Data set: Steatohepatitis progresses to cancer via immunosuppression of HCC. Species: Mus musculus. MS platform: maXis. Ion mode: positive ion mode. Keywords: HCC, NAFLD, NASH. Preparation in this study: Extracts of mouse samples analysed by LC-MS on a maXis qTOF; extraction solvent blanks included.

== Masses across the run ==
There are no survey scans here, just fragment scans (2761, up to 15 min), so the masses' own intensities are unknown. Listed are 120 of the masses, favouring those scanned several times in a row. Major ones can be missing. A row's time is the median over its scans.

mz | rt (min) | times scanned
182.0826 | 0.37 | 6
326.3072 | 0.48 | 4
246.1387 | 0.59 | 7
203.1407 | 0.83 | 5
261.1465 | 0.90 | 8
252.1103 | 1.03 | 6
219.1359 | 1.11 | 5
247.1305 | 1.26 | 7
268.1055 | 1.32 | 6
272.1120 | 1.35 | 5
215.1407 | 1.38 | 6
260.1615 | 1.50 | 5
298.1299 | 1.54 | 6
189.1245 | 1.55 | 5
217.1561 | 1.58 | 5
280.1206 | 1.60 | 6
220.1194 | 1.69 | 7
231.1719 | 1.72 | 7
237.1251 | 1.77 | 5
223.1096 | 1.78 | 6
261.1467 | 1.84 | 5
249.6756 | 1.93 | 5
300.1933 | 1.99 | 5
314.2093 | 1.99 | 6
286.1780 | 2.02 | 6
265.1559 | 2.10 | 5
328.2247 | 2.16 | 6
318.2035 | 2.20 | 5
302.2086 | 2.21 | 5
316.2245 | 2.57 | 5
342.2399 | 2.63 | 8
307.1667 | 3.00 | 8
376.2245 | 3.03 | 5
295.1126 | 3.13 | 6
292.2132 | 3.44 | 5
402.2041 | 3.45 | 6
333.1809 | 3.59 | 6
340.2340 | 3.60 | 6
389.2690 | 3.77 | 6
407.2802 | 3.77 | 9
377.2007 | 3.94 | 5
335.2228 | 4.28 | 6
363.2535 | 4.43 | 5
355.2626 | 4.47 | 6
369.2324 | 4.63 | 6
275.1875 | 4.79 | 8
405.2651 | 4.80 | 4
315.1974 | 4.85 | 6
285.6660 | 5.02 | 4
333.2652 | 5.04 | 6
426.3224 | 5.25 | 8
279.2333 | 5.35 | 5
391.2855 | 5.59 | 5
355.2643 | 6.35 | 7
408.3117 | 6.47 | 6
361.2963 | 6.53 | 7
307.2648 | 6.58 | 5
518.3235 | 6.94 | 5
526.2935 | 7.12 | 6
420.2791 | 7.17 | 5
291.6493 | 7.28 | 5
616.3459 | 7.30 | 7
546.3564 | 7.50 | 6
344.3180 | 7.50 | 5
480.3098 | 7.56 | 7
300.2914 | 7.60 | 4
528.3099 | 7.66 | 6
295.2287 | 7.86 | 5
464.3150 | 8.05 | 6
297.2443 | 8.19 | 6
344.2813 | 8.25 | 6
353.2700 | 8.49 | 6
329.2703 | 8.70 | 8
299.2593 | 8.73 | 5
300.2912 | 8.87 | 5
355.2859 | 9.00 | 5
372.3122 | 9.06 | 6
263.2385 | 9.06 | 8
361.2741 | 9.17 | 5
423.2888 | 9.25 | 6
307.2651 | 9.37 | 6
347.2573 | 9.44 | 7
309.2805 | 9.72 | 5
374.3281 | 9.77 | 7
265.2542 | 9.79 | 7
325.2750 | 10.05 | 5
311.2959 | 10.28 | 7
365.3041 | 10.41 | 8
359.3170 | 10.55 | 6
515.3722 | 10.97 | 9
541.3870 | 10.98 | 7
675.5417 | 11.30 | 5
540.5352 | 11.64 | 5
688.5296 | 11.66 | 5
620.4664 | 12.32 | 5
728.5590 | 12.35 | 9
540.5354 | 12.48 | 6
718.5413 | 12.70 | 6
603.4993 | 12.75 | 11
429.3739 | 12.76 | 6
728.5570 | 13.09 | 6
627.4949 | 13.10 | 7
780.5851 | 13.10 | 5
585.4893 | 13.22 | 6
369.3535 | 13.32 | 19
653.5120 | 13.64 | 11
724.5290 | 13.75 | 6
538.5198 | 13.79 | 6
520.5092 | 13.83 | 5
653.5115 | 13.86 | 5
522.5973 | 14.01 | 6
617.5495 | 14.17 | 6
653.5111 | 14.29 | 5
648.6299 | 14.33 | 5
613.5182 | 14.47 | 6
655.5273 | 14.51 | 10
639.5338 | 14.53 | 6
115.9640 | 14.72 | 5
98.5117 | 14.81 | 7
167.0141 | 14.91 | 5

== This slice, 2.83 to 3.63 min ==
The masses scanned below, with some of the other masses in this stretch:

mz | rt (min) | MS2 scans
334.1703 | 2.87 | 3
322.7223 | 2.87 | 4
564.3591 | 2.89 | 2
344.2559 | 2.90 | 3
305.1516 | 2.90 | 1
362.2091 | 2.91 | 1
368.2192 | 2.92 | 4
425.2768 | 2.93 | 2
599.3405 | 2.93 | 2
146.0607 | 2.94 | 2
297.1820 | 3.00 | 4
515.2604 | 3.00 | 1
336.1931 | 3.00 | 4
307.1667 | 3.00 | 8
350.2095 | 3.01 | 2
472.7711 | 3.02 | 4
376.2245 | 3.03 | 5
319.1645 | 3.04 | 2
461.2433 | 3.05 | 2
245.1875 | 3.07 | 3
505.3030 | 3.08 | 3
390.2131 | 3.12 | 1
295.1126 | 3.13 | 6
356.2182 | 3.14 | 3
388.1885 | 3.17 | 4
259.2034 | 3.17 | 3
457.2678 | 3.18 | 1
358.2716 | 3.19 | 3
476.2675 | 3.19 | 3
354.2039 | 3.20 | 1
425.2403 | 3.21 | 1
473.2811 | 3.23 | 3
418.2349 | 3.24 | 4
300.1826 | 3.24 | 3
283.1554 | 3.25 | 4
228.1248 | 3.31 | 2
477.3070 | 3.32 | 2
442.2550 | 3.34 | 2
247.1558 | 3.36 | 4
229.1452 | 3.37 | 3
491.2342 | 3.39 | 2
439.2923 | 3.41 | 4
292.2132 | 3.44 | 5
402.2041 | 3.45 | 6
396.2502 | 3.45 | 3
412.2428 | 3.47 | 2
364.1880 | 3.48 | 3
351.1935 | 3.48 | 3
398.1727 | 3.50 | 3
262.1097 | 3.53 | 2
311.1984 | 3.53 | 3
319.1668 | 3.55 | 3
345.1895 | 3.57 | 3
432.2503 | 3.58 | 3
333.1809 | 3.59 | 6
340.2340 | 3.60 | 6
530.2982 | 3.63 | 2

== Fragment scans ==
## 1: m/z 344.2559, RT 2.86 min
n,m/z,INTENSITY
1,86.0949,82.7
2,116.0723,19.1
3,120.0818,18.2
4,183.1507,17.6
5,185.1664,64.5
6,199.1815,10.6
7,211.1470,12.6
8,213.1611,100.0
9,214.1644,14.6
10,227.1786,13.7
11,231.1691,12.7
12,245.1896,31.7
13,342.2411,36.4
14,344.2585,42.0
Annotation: [M+H]+ of C17H33N3O4; a weak lead is Ile-Val-Leu, CCC(C)C(N)C(=O)NC(C(=O)NC(CC(C)C)C(=O)O)C(C)C or something close to it. Confidence 0.50.
Fragment ions: 344.2585 = C17H34N3O4+ precursor | 245.1896 = C15H23N3+• | 213.1611 = C11H21N2O2+ | 199.1815 = C11H23N2O+ | 185.1664 = C10H21N2O+ | 183.1507 = C10H19N2O+ | 120.0818 = C8H10N+

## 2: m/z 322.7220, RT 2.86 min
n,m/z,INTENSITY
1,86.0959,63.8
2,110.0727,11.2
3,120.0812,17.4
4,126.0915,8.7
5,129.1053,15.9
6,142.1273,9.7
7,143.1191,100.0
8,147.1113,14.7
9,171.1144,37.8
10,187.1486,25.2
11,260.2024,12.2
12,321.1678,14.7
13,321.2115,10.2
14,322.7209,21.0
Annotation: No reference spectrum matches. Formula: undetermined. Small ions: 120.0812 C8H10N+, 86.0959 C5H12N+. Often a marker: 120.0812 (phenylalanine immonium), 86.0959 (leucine or isoleucine immonium); isomers are possible.

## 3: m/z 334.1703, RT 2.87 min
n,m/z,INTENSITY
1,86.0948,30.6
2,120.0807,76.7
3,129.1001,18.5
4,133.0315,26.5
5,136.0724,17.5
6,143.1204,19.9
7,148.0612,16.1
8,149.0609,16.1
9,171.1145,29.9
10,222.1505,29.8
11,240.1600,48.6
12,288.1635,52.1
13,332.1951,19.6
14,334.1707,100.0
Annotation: Ion formula C15H28NO5S+; adduct and structure open. A better scan would help confirm this.

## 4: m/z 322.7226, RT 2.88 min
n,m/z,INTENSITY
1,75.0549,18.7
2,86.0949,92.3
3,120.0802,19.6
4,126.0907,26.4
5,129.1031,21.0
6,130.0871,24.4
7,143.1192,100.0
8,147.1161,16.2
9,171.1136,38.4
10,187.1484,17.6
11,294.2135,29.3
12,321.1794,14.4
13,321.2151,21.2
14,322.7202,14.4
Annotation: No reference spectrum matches. Formula: undetermined. Small ions: 75.0549 C2H7N2O+.

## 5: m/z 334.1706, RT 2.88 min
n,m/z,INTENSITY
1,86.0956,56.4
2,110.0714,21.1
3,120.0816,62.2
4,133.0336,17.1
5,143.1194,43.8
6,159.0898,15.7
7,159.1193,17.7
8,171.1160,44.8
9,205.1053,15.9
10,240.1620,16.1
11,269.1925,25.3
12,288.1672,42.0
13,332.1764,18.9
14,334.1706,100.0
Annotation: Ion formula C15H28NO5S+; adduct and structure open. A better scan would help confirm this.

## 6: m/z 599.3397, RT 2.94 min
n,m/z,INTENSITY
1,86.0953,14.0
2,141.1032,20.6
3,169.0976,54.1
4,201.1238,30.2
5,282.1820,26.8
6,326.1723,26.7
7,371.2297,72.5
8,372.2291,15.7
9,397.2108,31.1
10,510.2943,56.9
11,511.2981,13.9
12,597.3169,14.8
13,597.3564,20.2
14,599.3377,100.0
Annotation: Ion C27H47N6O9+, likely [M+H]+ of C27H46N6O9; structure open. Confidence 0.91.
Fragment ions: 599.3377 = C27H47N6O9+ precursor | 510.2943 = C24H40N5O7+ loss of C3H7NO2 | 397.2108 = C18H29N4O6+ | 372.2291 = C21H30N3O3+ | 326.1723 = C15H24N3O5+ | 282.1820 = C14H24N3O3+ | 201.1238 = C9H17N2O3+ | 169.0976 = C8H13N2O2+ | 141.1032 = C7H13N2O+

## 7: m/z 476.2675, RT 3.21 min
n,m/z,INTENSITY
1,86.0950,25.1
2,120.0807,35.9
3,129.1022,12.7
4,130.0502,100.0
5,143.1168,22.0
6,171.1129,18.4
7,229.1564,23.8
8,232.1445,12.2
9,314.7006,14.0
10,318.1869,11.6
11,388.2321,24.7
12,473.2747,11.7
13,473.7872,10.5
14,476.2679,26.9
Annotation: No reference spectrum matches. Formula: undetermined. Small ions: 130.0502 C5H8NO3+.

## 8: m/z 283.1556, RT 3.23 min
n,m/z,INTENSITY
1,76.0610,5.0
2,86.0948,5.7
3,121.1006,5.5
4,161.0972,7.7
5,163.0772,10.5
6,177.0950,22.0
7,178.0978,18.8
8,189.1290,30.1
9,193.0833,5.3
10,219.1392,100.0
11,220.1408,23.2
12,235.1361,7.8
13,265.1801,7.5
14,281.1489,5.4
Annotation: Ion C15H23O5+, likely [M+H]+ of C15H22O5; structure open. A better scan would help confirm this. Confidence 0.71.
Fragment ions: 219.1392 = C14H19O2+ loss of CH2O2 + H2O | 189.1290 = C13H17O+ loss of C2H6O4 | 163.0772 = C10H11O2+ | 161.0972 = C11H13O+ | 121.1006 = C9H13+

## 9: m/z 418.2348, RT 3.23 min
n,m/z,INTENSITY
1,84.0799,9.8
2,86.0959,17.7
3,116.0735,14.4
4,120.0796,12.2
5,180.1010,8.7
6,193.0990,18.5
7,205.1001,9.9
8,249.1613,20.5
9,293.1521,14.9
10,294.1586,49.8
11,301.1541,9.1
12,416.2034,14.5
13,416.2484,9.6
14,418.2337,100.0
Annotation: Ion formula probably C23H28N7O+. A better scan would help confirm this.

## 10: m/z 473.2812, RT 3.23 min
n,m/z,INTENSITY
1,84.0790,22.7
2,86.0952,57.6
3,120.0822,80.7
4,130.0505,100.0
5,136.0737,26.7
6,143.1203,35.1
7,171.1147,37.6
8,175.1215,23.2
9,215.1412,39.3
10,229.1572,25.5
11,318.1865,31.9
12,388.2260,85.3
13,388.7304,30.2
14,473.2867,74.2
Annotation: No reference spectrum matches. Formula: undetermined. Small ions: 130.0505 C5H8NO3+, 120.0822 C8H10N+. Often a marker: 120.0822 (phenylalanine immonium); isomers are possible.

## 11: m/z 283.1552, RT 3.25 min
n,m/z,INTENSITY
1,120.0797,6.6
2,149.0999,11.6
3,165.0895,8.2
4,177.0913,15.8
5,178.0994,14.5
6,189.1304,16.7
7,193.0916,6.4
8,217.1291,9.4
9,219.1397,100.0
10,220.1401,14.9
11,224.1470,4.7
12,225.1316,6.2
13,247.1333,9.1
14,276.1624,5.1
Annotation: Ion C15H23O5+, likely [M+H]+ of C15H22O5; structure open. A better scan would help confirm this. Confidence 0.71.
Fragment ions: 247.1333 = C15H19O3+ loss of 2 H2O | 219.1397 = C14H19O2+ loss of CH2O2 + H2O | 178.0994 = C11H14O2+• | 177.0913 = C11H13O2+

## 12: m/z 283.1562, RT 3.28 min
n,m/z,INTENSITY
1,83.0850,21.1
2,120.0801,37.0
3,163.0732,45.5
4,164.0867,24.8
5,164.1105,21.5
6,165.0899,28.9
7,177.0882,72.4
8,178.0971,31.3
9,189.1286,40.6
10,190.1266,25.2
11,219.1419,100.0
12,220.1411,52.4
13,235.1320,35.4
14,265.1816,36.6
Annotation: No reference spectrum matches. Formula: undetermined. Small ions: 83.0850 C6H11+.

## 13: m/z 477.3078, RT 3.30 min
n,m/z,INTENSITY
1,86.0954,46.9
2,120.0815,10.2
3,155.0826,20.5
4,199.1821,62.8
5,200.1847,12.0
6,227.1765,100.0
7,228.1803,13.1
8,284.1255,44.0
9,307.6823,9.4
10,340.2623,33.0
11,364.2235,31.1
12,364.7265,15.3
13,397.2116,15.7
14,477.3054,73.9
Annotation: Ion C23H42N4NaO5+, likely [M+Na]+ of C23H42N4O5; structure open. Another ion of the same compound would help confirm this. Confidence 0.85.
Fragment ions: 477.3054 = C23H42N4NaO5+ precursor | 284.1255 = C12H18N3O5+ | 199.1821 = C11H23N2O+ | 120.0815 = C8H10N+

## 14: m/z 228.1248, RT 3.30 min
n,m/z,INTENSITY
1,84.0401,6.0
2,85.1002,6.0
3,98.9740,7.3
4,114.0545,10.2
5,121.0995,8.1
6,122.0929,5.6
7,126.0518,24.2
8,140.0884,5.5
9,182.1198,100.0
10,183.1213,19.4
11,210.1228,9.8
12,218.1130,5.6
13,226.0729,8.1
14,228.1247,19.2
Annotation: Ion formula C11H18NO4+; adduct and structure open. A better scan would help confirm this.

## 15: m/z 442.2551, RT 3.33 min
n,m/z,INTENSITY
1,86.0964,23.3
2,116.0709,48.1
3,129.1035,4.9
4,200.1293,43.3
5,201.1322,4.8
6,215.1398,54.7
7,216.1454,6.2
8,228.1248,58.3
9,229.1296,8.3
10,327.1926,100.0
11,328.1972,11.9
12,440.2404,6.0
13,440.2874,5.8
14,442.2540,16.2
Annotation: [M+H]+ of C21H35N3O7; a weak lead is COC(=O)CCC(=O)NC(CC(C)C)C(=O)NC(C(=O)N1CCCC1C(=O)O)C(C)C or something close to it. Confidence 0.52.
Fragment ions: 442.2540 = C21H36N3O7+ precursor | 327.1926 = C16H27N2O5+ | 228.1248 = C11H18NO4+ | 215.1398 = C10H19N2O3+ | 200.1293 = C10H18NO3+ | 129.1035 = C6H13N2O+ | 116.0709 = C5H10NO2+ | 86.0964 = C5H12N+
Possible structures for C21H35N3O7 [M+H]+ (probability): COC(=O)CCC(=O)NC(CC(C)C)C(=O)NC(C(=O)N1CCCC1C(=O)O)C(C)C 0.11 | CC(C)CC(NC(=O)CCCC(=O)O)C(=O)NC(C(=O)N1CCCC1C(=O)O)C(C)C (in silico) 0.03 | not listed 0.86

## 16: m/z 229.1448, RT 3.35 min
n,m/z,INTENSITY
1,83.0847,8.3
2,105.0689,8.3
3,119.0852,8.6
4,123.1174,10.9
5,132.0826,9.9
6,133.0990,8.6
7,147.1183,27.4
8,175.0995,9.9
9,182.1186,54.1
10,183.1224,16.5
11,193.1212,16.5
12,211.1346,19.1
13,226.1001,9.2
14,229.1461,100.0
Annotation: Ion formula probably C12H21O4+.

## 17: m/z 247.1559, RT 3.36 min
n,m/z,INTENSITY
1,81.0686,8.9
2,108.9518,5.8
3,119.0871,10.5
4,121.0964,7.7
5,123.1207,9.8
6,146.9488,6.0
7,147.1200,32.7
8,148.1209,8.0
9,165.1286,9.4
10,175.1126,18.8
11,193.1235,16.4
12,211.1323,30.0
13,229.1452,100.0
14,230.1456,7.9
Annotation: Ion formula probably C12H23O5+. A better scan would help confirm this. Confidence 0.83.
Fragment ions: 229.1452 = C12H21O4+ loss of H2O | 211.1323 = C12H19O3+ loss of 2 H2O | 193.1235 = C12H17O2+ loss of 3 H2O | 175.1126 = C12H15O+ | 165.1286 = C11H17O+ | 119.0871 = C9H11+

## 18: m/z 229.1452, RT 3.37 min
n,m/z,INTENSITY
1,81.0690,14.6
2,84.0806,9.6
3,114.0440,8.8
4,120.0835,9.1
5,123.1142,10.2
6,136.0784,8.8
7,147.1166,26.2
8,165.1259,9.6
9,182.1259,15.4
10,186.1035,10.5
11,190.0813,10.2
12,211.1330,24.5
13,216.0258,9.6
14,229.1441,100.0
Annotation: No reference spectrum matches. Formula: undetermined. Small ions: 84.0806 C5H10N+. Often a marker: 84.0806 (lysine or pipecolate immonium); isomers are possible.

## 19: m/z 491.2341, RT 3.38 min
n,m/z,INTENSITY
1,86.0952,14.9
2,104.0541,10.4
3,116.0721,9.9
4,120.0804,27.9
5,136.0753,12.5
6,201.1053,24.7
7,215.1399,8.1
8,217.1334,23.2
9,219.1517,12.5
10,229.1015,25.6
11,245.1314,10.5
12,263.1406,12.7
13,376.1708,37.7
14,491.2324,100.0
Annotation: Ion C24H35N4O5S+, likely [M+H]+ of C24H34N4O5S; structure open. Confidence 0.90. Likely class: Polypeptides.
Fragment ions: 491.2324 = C24H35N4O5S+ precursor | 376.1708 = C19H26N3O3S+ | 263.1406 = C14H19N2O3+ | 217.1334 = C13H17N2O+ | 215.1399 = C10H19N2O3+ | 201.1053 = C9H17N2OS+ | 136.0753 = C8H10NO+ | 120.0804 = C8H10N+ | 116.0721 = C5H10NO2+ | 104.0541 = C4H10NS+
Possible structures for C24H34N4O5S [M+H]+ (probability): CSCCC(N)C(=O)N1CCCC1C(=O)NC(Cc1ccccc1)C(=O)N1CCCC1C(=O)O (in silico) 0.22 | not listed 0.78

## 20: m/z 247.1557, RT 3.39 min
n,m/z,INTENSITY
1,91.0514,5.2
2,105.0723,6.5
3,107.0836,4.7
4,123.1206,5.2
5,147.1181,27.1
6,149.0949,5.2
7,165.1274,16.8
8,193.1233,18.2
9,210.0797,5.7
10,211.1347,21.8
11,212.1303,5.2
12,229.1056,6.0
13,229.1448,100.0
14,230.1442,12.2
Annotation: Ion formula probably C12H23O5+. A better scan would help confirm this. Confidence 0.81.
Fragment ions: 229.1448 = C12H21O4+ loss of H2O | 211.1347 = C12H19O3+ loss of 2 H2O | 193.1233 = C12H17O2+ loss of 3 H2O | 165.1274 = C11H17O+ | 147.1181 = C11H15+

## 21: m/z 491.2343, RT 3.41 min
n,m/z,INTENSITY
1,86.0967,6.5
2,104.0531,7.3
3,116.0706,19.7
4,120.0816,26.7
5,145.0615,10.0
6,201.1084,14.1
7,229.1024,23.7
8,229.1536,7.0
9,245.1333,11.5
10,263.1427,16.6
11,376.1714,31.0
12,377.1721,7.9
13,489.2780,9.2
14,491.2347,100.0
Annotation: Ion C24H35N4O5S+, likely [M+H]+ of C24H34N4O5S; structure open. Confidence 0.90.
Fragment ions: 491.2347 = C24H35N4O5S+ precursor | 376.1714 = C19H26N3O3S+ | 229.1536 = C11H21N2O3+ | 145.0615 = C5H9N2O3+ | 120.0816 = C8H10N+ | 116.0706 = C5H10NO2+ | 104.0531 = C4H10NS+ | 86.0967 = C5H12N+
Possible structures for C24H34N4O5S [M+H]+ (probability): CSCCC(N)C(=O)N1CCCC1C(=O)NC(Cc1ccccc1)C(=O)N1CCCC1C(=O)O (in silico) 0.22 | not listed 0.78

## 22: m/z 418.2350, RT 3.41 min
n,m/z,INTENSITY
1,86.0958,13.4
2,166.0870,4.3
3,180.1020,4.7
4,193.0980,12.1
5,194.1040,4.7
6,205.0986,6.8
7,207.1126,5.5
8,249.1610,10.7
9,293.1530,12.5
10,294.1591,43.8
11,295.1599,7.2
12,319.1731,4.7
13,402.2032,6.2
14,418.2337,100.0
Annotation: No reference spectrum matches. Formula candidates: C22H32N3O5+ 0.20. Small ions: 86.0958 C5H12N+. Often a marker: 86.0958 (leucine or isoleucine immonium); isomers are possible.

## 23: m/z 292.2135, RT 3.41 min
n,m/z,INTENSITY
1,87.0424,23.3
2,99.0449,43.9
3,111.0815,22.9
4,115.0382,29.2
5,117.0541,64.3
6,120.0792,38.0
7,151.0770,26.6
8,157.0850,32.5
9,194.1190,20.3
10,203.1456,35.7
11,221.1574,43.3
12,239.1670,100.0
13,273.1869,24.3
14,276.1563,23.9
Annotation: Ion formula probably C14H30NO5+. Much of the strong signal is not assigned to this ion.

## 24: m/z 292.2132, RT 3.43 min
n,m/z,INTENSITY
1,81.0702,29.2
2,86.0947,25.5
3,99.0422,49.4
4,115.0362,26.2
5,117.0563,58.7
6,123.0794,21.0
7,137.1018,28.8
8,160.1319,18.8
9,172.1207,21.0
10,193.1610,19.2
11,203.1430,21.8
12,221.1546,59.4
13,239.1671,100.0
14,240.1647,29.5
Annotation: Ion formula probably C14H30NO5+. Much of the strong signal is not assigned to this ion.

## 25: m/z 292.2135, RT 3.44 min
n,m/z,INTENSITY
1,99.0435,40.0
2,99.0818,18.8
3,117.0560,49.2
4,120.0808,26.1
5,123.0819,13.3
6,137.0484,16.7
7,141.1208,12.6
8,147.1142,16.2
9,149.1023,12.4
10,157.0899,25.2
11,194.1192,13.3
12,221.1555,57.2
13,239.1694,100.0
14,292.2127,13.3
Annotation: Ion formula probably C14H30NO5+.

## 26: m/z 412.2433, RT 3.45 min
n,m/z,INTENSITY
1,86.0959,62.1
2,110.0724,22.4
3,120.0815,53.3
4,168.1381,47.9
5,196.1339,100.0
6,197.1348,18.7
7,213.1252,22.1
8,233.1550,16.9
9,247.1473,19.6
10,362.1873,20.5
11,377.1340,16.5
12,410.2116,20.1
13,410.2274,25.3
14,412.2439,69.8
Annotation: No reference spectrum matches. Formula: undetermined. Small ions: 120.0815 C8H10N+, 86.0959 C5H12N+. Often a marker: 120.0815 (phenylalanine immonium), 86.0959 (leucine or isoleucine immonium); isomers are possible.

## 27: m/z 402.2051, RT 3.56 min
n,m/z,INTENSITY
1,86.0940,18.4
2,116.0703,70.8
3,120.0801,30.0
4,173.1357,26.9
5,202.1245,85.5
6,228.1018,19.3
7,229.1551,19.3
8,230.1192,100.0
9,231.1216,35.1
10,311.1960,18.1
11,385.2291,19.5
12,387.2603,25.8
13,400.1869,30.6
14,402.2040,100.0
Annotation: Ion C18H32N3O5S+, likely [M+H]+ of C18H31N3O5S; structure open. A better scan would help confirm this. Confidence 0.70.
Fragment ions: 402.2040 = C18H32N3O5S+ precursor | 311.1960 = C16H27N2O4+ loss of C2H5NOS | 229.1551 = C11H21N2O3+ | 228.1018 = C6H18N3O4S+ | 202.1245 = C13H16NO+ | 173.1357 = C10H21S+ | 120.0801 = C8H10N+ | 116.0703 = C5H10NO2+

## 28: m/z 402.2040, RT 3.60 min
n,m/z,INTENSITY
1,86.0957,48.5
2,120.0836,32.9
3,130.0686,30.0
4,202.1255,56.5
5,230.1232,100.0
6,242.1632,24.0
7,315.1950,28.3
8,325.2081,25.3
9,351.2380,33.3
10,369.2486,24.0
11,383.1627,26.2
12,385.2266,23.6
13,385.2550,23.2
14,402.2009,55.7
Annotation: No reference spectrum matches. Formula: undetermined. Small ions: 86.0957 C5H12N+. Often a marker: 86.0957 (leucine or isoleucine immonium); isomers are possible.

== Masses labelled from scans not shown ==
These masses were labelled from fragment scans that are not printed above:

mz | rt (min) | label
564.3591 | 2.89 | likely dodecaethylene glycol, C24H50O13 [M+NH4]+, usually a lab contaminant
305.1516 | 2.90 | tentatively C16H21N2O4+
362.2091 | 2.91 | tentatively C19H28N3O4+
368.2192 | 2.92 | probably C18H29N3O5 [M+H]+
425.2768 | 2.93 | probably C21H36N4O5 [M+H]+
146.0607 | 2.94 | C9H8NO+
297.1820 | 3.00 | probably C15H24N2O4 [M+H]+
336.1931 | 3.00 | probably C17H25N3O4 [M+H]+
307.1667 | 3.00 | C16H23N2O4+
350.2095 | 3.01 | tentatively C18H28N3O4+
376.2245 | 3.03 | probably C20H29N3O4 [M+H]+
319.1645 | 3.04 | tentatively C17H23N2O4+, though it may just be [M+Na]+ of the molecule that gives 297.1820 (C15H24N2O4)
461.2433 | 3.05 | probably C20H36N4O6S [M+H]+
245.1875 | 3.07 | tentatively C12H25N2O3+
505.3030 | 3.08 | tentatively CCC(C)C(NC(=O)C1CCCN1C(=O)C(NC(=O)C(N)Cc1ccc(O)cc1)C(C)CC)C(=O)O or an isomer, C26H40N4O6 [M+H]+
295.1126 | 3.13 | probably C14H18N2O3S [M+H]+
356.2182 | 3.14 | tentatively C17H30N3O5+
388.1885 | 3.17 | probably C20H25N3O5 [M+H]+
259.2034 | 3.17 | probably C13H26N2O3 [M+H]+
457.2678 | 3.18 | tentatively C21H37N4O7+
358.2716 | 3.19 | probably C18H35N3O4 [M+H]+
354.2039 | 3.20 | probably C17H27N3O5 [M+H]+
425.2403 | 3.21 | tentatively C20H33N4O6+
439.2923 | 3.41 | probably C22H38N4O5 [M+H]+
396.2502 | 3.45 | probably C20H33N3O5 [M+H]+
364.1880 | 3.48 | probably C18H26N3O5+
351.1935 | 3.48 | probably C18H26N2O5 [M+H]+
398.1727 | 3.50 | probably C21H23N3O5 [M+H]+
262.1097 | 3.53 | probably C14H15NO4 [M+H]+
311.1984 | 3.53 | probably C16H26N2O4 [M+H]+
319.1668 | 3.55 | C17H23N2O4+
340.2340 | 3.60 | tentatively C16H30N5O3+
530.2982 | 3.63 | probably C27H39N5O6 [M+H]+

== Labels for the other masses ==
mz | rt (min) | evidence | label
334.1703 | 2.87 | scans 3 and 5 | probably C15H28NO5S+
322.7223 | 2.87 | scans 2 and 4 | unknown
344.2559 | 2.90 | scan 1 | tentatively Ile-Val-Leu or an isomer, C17H33N3O4 [M+H]+
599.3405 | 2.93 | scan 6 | probably C27H46N6O9 [M+H]+
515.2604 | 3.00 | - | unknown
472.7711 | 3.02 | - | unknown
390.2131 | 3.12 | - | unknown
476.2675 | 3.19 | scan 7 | unknown
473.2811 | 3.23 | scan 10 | unknown
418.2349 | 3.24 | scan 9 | tentatively C23H28N7O+
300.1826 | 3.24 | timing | probably [M+NH4]+ of the molecule that gives 283.1554 (C15H22O5)
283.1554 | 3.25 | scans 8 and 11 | probably C15H22O5 [M+H]+
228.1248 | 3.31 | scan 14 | probably C11H18NO4+
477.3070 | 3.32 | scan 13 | probably C23H42N4O5 [M+Na]+
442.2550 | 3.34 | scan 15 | tentatively COC(=O)CCC(=O)NC(CC(C)C)C(=O)NC(C(=O)N1CCCC1C(=O)O)C(C)C or an isomer, C21H35N3O7 [M+H]+
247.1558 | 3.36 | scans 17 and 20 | tentatively C12H23O5+
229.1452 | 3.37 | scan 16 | tentatively C12H21O4+
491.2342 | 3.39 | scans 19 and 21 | probably C24H34N4O5S [M+H]+
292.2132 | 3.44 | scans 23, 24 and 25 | tentatively C14H30NO5+ (the spectrum may be mixed)
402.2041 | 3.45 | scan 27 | probably C18H31N3O5S [M+H]+
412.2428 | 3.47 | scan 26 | unknown
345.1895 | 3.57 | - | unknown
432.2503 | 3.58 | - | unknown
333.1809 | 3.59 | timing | probably [M+Na]+ of the molecule that gives 311.1984 (C16H26N2O4)

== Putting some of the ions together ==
- At 3.25 min, 2 masses probably come from one molecule, C15H22O5: 283.1554 [M+H]+ and 300.1826 [M+NH4]+.
- At 3.53 min, 2 masses probably come from one molecule, C16H26N2O4: 311.1984 [M+H]+ and 333.1809 [M+Na]+.